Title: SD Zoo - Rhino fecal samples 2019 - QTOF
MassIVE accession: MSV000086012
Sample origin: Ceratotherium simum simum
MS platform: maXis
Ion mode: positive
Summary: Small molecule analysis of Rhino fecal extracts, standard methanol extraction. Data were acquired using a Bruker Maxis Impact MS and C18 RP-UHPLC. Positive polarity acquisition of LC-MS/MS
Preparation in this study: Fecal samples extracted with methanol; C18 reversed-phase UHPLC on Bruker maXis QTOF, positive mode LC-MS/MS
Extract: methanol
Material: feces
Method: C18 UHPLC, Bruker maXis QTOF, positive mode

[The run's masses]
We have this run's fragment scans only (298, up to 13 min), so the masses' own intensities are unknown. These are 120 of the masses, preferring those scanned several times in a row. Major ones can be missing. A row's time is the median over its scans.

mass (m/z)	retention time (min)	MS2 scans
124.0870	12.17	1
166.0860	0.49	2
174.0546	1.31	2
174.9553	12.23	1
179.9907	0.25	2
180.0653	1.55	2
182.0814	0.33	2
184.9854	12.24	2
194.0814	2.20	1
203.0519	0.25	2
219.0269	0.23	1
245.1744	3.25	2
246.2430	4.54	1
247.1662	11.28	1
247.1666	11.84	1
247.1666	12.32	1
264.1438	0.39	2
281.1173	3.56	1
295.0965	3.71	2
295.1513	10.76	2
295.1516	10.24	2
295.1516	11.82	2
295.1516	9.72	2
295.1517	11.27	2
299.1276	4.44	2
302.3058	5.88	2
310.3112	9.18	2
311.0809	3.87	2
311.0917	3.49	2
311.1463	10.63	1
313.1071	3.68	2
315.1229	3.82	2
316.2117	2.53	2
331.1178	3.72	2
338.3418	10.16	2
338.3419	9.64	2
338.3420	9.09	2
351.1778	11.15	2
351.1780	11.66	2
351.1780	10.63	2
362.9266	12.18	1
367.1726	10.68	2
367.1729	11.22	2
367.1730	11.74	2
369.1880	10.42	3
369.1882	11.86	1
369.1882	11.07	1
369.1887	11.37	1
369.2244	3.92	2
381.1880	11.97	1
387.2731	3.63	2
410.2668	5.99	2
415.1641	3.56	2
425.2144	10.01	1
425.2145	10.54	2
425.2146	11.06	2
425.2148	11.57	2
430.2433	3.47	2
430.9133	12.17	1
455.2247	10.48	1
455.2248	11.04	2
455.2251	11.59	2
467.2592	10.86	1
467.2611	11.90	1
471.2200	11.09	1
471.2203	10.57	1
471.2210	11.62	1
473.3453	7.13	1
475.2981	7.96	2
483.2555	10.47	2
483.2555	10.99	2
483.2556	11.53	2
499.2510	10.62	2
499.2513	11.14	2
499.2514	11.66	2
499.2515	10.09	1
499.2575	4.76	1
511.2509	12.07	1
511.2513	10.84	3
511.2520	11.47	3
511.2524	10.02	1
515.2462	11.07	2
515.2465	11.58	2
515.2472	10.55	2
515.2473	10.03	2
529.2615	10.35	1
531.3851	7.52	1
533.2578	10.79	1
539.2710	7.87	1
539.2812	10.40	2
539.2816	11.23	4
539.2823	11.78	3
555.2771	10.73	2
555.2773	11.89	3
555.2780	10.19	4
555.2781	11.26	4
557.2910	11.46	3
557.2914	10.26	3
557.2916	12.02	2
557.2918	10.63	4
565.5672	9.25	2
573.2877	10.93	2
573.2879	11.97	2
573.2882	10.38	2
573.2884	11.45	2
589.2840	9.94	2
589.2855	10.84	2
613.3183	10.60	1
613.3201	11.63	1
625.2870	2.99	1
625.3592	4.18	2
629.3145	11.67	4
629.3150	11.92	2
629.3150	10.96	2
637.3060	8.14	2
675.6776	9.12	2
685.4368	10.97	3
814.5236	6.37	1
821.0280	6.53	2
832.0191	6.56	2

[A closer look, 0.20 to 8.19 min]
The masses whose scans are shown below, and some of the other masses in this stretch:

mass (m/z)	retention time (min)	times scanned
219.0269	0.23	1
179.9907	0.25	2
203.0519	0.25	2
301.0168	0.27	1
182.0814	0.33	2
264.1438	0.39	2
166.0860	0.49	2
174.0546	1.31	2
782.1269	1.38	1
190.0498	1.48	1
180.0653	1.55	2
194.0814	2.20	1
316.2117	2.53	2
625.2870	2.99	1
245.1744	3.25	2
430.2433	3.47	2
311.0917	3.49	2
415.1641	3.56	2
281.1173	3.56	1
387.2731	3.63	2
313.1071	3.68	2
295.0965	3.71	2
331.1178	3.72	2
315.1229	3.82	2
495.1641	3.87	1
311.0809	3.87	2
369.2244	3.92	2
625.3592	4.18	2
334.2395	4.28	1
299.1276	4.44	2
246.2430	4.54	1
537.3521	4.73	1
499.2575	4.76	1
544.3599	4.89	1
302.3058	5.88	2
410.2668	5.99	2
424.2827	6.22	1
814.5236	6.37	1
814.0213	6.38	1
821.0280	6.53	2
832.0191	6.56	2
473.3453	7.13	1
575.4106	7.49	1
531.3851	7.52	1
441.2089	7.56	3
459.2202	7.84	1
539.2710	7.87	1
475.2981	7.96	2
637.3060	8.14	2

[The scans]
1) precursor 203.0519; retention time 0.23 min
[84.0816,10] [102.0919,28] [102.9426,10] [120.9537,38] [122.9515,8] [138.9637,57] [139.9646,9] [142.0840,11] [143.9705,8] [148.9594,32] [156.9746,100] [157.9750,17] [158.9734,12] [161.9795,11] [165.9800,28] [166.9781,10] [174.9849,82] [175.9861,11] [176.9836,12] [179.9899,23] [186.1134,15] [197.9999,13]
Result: Likely inorganic or metal-containing ion. This scan alone may not settle the call. Confidence 0.71.

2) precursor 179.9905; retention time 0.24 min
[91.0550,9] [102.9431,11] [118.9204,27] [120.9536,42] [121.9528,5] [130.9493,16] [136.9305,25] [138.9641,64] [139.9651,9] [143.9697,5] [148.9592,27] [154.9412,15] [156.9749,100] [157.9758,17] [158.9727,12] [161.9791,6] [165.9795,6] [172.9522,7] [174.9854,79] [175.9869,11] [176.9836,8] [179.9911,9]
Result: Likely inorganic or metal-containing ion. Confidence 0.80.

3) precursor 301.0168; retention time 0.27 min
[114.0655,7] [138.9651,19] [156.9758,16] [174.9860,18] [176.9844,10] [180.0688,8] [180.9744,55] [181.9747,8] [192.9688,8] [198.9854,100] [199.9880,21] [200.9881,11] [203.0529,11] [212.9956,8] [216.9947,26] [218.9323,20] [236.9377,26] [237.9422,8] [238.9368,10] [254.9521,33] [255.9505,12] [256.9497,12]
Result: Mass differences fit C6H10O5 to 138.9651.

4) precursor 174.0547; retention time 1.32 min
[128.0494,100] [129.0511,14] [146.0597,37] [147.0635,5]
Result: [M+H]+ of C10H7NO2; best candidate, uncertain: 2-quinolinecarboxylic acid, O=C(O)c1ccc2ccccc2n1. Confidence 0.64.
Structure candidates for C10H7NO2 [M+H]+, most likely first: 2-quinolinecarboxylic acid, O=C(O)c1ccc2ccccc2n1, p=0.64; something else, p=0.36
Peak formulas, by exact mass: 128.0494 C9H6N+ (CH2O2 lost); 146.0597 C9H8NO+ (CO lost)

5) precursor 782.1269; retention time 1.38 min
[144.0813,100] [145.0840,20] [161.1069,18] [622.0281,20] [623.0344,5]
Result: Fragments with one fitting formula: 161.1069 C10H13N2+, 144.0813 C10H10N+.

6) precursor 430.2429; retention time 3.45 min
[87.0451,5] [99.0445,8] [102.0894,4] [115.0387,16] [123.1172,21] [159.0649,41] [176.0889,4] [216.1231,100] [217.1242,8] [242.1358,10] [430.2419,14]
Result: Likely COC(=O)CCC(=O)OCCN1C(C)(C)CC(OC(=O)CCC(=O)OC)CC1(C)C (C21H35NO8, [M+H]+). Confidence 0.78. Class: Carboxylic acids and derivatives.
Structure candidates for C21H35NO8 [M+H]+, most likely first: COC(=O)CCC(=O)OCCN1C(C)(C)CC(OC(=O)CCC(=O)OC)CC1(C)C, p=0.78; something else, p=0.22
Peak formulas, by exact mass: 87.0451 C4H7O2+ (piece *CCC(=O)OC); 99.0445 C5H7O2+; 115.0387 C5H7O3+ (piece *C(=O)CCC(=O)OC); 123.1172 C9H15+; 159.0649 C7H11O4+ (piece *CCOC(=O)CCC(=O)OC); 216.1231 C10H18NO4+; 430.2419 C21H36NO8+ (precursor)

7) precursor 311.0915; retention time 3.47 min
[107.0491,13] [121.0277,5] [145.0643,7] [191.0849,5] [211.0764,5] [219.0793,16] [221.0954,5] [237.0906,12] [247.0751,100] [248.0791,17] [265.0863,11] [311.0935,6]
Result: C18H15O5+; most likely C18H14O5 as [M+H]+. No structure assigned. Confidence 0.88.
Peak formulas, by exact mass: 107.0491 C7H7O+; 121.0277 C7H5O2+; 145.0643 C10H9O+; 191.0849 C15H11+; 211.0764 C14H11O2+; 219.0793 C16H11O+ (C2H4O4 lost); 221.0954 C16H13O+ (C2H2O4 lost); 237.0906 C16H13O2+ (C2H2O3 lost); 247.0751 C17H11O2+ (CH2O2 + H2O lost); 265.0863 C17H13O3+ (CH2O2 lost); 311.0935 C18H15O5+ (precursor)

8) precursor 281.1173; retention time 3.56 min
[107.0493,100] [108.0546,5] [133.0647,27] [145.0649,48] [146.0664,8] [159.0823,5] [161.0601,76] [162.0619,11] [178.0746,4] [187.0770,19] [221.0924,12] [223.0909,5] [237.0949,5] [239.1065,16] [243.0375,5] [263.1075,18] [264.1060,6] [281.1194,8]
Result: Ion formula C18H17O3+; adduct and structure open. Confidence 1.00.
Structure candidates, most likely first: Enterolactone, O=C1OCC(Cc2cccc(O)c2)C1Cc1cccc(O)c1 as [M+H-H2O]+, p=0.24; O=CC(=Cc1ccc(O)cc1)CC=Cc1ccc(O)cc1 as [M+H]+, p=0.09; something else, p=0.67
Peak formulas, by exact mass: 107.0493 C7H7O+; 133.0647 C9H9O+; 145.0649 C10H9O+; 161.0601 C10H9O2+; 239.1065 C16H15O2+ (C2H2O lost); 263.1075 C18H15O2+ (H2O lost); 281.1194 C18H17O3+ (precursor)

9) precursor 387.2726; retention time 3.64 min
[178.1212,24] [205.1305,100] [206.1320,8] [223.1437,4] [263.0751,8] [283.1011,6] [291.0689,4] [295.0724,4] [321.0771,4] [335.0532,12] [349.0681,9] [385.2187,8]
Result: Best ion formula, uncertain: C20H36N4NaO2+. This scan alone may not settle the call. Confidence 0.76.
Peak formulas, by exact mass: 205.1305 C10H18N2NaO+; 223.1437 C12H19N2O2+

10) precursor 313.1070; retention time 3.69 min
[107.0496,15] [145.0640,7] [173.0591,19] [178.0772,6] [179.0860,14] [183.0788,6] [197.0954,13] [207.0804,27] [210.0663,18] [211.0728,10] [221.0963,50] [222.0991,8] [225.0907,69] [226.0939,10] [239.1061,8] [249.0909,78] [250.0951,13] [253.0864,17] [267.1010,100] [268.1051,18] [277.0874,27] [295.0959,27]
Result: C18H17O5+; most likely C18H16O5 as [M+H]+. No structure assigned. Confidence 0.90.
Peak formulas, by exact mass: 107.0496 C7H7O+; 145.0640 C10H9O+; 173.0591 C11H9O2+; 179.0860 C14H11+; 197.0954 C14H13O+; 207.0804 C15H11O+; 221.0963 C16H13O+ (C2H4O4 lost); 225.0907 C15H13O2+ (C3H4O3 lost); 239.1061 C16H15O2+ (C2H2O3 lost); 249.0909 C17H13O2+ (CH2O2 + H2O lost); 253.0864 C16H13O3+ (C2H4O2 lost); 267.1010 C17H15O3+ (CH2O2 lost); 277.0874 C18H13O3+ (2 H2O lost); 295.0959 C18H15O4+ (H2O lost)

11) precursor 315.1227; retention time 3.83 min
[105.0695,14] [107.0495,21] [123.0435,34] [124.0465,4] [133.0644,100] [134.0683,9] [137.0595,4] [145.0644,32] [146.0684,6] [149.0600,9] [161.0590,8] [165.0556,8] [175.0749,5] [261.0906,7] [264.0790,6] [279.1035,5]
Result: C18H19O5+; most likely C18H18O5 as [M+H]+. No structure assigned. Confidence 0.95.
Structure candidates for C18H18O5 [M+H]+, most likely first: 5-Hydroxyenterolactone, O=C1OCC(Cc2cccc(O)c2)C1Cc1cc(O)cc(O)c1, p=0.26; 4'-Hydroxyenterolactone, O=C1OCC(Cc2ccc(O)c(O)c2)C1Cc1cccc(O)c1, p=0.10; 4-Hydroxyenterolactone, O=C1OCC(Cc2cccc(O)c2)C1Cc1ccc(O)c(O)c1, p=0.08; 6'-Hydroxyenterolactone, O=C1OCC(Cc2cc(O)ccc2O)C1Cc1cccc(O)c1, p=0.04; 6-Hydroxyenterolactone, O=C1OCC(Cc2cccc(O)c2)C1Cc1cc(O)ccc1O, p=0.04; something else, p=0.48
Peak formulas, by exact mass: 105.0695 C8H9+; 107.0495 C7H7O+; 133.0644 C9H9O+; 145.0644 C10H9O+; 149.0600 C9H9O2+; 161.0590 C10H9O2+; 175.0749 C11H11O2+; 261.0906 C18H13O2+ (3 H2O lost); 279.1035 C18H15O3+ (2 H2O lost)

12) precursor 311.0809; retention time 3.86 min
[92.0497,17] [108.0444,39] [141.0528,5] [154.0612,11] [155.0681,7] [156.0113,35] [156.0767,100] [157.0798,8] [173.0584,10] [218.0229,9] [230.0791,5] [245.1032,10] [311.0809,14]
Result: Likely Sulfadimethoxine, COc1cc(NS(=O)(=O)c2ccc(N)cc2)nc(OC)n1 (C12H14N4O4S, [M+H]+). Confidence 0.79.
Structure candidates for C12H14N4O4S [M+H]+, most likely first: Sulfadimethoxine, COc1cc(NS(=O)(=O)c2ccc(N)cc2)nc(OC)n1, p=0.79; sulphamoprine, COc1cc(OC)nc(NS(=O)(=O)c2ccc(N)cc2)n1, p=0.09; Sulfadoxine, COc1ncnc(NS(=O)(=O)c2ccc(N)cc2)c1OC, p=0.05; something else, p=0.07
Peak formulas, by exact mass: 92.0497 C6H6N+ (piece *c1ccc(N)cc1); 108.0444 C6H6NO+; 154.0612 C6H8N3O2+ (piece *Nc1cc(OC)nc(OC)n1); 156.0113 C6H6NO2S+ (piece *S(=O)(=O)c1ccc(N)cc1); 156.0767 C6H10N3O2+ (piece *Nc1cc(OC)nc(OC)n1); 218.0229 C6H8N3O4S+ (piece *S(=O)(=O)Nc1cc(OC)nc(OC)n1); 245.1032 C12H13N4O2+ (H2O2S lost); 311.0809 C12H15N4O4S+ (precursor)

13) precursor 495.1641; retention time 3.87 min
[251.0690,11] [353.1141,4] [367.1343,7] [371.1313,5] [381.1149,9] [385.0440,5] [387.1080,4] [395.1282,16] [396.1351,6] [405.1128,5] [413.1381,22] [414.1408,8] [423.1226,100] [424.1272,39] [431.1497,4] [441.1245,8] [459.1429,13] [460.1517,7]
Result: Best ion formula, uncertain: C27H27O9+. Confidence 0.52.
Peak formulas, by exact mass: 251.0690 C16H11O3+; 367.1343 C25H19O3+; 387.1080 C20H19O8+; 395.1282 C26H19O4+; 405.1128 C27H17O4+; 413.1381 C26H21O5+; 423.1226 C27H19O5+; 431.1497 C26H23O6+ (CH2O2 + H2O lost); 459.1429 C27H23O7+ (2 H2O lost)

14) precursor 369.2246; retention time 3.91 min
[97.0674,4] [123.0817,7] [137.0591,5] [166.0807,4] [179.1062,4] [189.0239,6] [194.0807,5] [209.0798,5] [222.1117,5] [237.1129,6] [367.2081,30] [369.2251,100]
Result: Best ion formula, uncertain: C18H34NaO6+. This scan alone may not settle the call.

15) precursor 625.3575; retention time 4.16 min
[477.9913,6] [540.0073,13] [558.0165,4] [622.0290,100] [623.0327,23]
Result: Ion formula C34H49N4O7+; adduct and structure open. This scan alone may not settle the call. Some main peaks are unassigned, so the spectrum may be mixed.

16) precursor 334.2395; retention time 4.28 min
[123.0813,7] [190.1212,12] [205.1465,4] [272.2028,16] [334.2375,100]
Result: Best ion formula, uncertain: C20H32NO3+. Confidence 0.51.
Peak formulas, by exact mass: 123.0813 C8H11O+; 190.1212 C12H16NO+; 272.2028 C18H26NO+ (C2H6O2 lost); 334.2375 C20H32NO3+ (precursor)

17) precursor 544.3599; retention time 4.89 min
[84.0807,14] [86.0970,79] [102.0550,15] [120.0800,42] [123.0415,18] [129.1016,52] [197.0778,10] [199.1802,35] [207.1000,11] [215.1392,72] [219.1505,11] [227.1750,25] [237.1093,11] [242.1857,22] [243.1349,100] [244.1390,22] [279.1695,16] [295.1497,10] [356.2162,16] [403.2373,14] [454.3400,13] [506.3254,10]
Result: Fragments with one fitting formula: 102.0550 C4H8NO2+, 86.0970 C5H12N+, 84.0807 C5H10N+. Commonly read as 86.0970 (leucine or isoleucine immonium), though other structures fit. Formula candidates: C27H50N3O8+ 0.13.

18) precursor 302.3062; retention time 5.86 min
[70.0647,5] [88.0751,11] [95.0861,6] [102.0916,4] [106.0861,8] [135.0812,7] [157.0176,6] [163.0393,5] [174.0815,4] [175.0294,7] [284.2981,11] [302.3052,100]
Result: Ion formula C18H40NO2+; adduct and structure open.

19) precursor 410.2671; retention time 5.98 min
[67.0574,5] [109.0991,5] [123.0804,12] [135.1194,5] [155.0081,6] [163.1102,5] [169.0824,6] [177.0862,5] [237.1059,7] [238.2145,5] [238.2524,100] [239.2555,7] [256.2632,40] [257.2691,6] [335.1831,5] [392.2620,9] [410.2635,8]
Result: C19H41NO6P+; most likely C19H40NO6P as [M+H]+. No structure assigned. Confidence 0.78.
Peak formulas, by exact mass: 123.0804 C8H11O+; 238.2524 C16H32N+; 256.2632 C16H34NO+; 410.2635 C19H41NO6P+ (precursor)

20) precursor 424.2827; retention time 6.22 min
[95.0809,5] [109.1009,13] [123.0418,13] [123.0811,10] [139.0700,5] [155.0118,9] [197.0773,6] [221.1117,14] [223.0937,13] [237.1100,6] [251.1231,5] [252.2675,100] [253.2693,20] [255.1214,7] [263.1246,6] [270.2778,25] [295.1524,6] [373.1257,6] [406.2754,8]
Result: Best ion formula, uncertain: C20H43NO6P+. This scan alone may not settle the call. Confidence 0.77.
Peak formulas, by exact mass: 109.1009 C8H13+; 123.0811 C8H11O+; 252.2675 C17H34N+; 270.2778 C17H36NO+

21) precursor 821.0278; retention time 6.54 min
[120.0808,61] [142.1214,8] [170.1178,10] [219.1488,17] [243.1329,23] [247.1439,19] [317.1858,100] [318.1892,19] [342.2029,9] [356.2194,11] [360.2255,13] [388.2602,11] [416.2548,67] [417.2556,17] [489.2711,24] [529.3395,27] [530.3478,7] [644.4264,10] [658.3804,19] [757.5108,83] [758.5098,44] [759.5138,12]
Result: Fragments with one fitting formula: 120.0808 C8H10N+. Commonly read as 120.0808 (phenylalanine immonium), though other structures fit.

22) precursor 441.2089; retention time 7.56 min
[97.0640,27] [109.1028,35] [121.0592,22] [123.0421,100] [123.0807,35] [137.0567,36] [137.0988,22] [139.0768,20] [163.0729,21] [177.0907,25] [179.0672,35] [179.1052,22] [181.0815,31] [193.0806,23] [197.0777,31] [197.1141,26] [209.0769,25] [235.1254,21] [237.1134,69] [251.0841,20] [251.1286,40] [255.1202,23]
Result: C20H34NaO9+; most likely C20H34O9 as [M+Na]+. No structure assigned. Confidence 0.73.
Peak formulas, by exact mass: 97.0640 C6H9O+; 123.0807 C8H11O+; 163.0729 C8H12NaO2+; 197.1141 C9H18NaO3+; 251.1286 C14H19O4+

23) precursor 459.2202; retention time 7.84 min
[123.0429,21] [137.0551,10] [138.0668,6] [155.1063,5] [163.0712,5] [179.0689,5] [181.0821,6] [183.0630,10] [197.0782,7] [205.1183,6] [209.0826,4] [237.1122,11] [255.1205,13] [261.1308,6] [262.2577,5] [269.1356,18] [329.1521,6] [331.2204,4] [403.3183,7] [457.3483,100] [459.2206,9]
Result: Reads as magnesium adduct ion (MgC16H38N3O8Cl+). This scan alone may not settle the call. Confidence 0.83.

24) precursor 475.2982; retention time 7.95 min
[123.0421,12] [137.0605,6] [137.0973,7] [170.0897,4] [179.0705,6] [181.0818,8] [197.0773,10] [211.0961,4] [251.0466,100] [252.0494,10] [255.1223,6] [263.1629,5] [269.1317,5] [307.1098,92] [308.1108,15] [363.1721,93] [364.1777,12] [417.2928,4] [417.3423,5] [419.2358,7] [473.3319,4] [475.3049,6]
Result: C28H44O4P+; most likely C28H43O4P as [M+H]+. No structure assigned. Confidence 0.87.
Peak formulas, by exact mass: 137.0973 C9H13O+; 251.0466 C12H12O4P+; 269.1317 C14H22O3P+; 307.1098 C16H20O4P+; 363.1721 C20H28O4P+; 419.2358 C24H36O4P+ (C4H8 lost)

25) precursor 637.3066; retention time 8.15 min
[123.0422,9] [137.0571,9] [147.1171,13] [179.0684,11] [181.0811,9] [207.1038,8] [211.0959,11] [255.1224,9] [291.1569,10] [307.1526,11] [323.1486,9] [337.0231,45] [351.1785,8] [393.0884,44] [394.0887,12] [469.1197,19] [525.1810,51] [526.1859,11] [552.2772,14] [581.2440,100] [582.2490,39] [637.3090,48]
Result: Mass differences fit C4H8 to 581.2440. Fragments with one fitting formula: 147.1171 C11H15+.

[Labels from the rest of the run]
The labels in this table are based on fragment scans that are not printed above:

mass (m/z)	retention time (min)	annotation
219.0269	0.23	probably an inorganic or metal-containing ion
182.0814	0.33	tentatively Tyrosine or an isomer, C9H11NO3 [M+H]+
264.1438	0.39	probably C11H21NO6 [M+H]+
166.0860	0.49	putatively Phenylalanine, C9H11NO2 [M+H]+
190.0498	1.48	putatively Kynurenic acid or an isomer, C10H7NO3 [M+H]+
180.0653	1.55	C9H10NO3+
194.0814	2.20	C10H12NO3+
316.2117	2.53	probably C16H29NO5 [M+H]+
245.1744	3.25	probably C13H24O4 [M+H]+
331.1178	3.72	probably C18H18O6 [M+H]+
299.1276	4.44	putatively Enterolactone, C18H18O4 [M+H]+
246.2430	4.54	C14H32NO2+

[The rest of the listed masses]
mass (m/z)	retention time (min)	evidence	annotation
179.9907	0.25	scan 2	probably an inorganic or metal-containing ion
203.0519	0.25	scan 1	probably an inorganic or metal-containing ion
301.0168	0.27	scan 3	unknown
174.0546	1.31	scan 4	tentatively 2-quinolinecarboxylic acid, C10H7NO2 [M+H]+
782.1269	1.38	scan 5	unknown
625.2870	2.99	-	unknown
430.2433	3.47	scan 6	likely COC(=O)CCC(=O)OCCN1C(C)(C)CC(OC(=O)CCC(=O)OC)CC1(C)C, C21H35NO8 [M+H]+, usually a lab contaminant
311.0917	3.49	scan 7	probably C18H14O5 [M+H]+
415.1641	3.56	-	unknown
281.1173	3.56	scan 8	C18H17O3+
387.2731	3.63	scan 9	tentatively C20H36N4NaO2+
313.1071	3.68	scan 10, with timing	probably [M+H-H2O]+ of the molecule that gives 331.1178 (C18H18O6)
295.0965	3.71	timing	probably [M+H-2H2O]+ of the molecule that gives 331.1178 (C18H18O6)
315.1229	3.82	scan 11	probably C18H18O5 [M+H]+
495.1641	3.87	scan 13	tentatively C27H27O9+
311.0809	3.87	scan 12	likely Sulfadimethoxine, C12H14N4O4S [M+H]+, often an added standard
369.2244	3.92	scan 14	tentatively C18H34NaO6+
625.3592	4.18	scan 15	probably C34H49N4O7+ (the spectrum may be mixed)
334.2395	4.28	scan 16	tentatively C20H32NO3+
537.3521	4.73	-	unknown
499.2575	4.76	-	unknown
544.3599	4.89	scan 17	unknown
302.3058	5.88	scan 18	probably C18H40NO2+
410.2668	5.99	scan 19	probably C19H40NO6P [M+H]+
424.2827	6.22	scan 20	tentatively C20H43NO6P+
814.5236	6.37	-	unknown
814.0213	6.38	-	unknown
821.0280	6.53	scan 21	unknown
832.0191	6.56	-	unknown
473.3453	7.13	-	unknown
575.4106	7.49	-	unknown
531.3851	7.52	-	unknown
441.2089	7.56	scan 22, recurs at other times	probably C20H34O9 [M+Na]+ (perhaps background, or a peak's tail)
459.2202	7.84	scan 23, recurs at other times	probably a magnesium adduct ion (perhaps background, or a peak's tail)
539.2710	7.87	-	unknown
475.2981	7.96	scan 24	probably C28H43O4P [M+H]+
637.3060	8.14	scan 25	unknown

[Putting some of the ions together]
- At 3.72 min, 3 masses probably come from one molecule, C18H18O6: 331.1178 [M+H]+, 313.1071 [M+H-H2O]+ and 295.0965 [M+H-2H2O]+.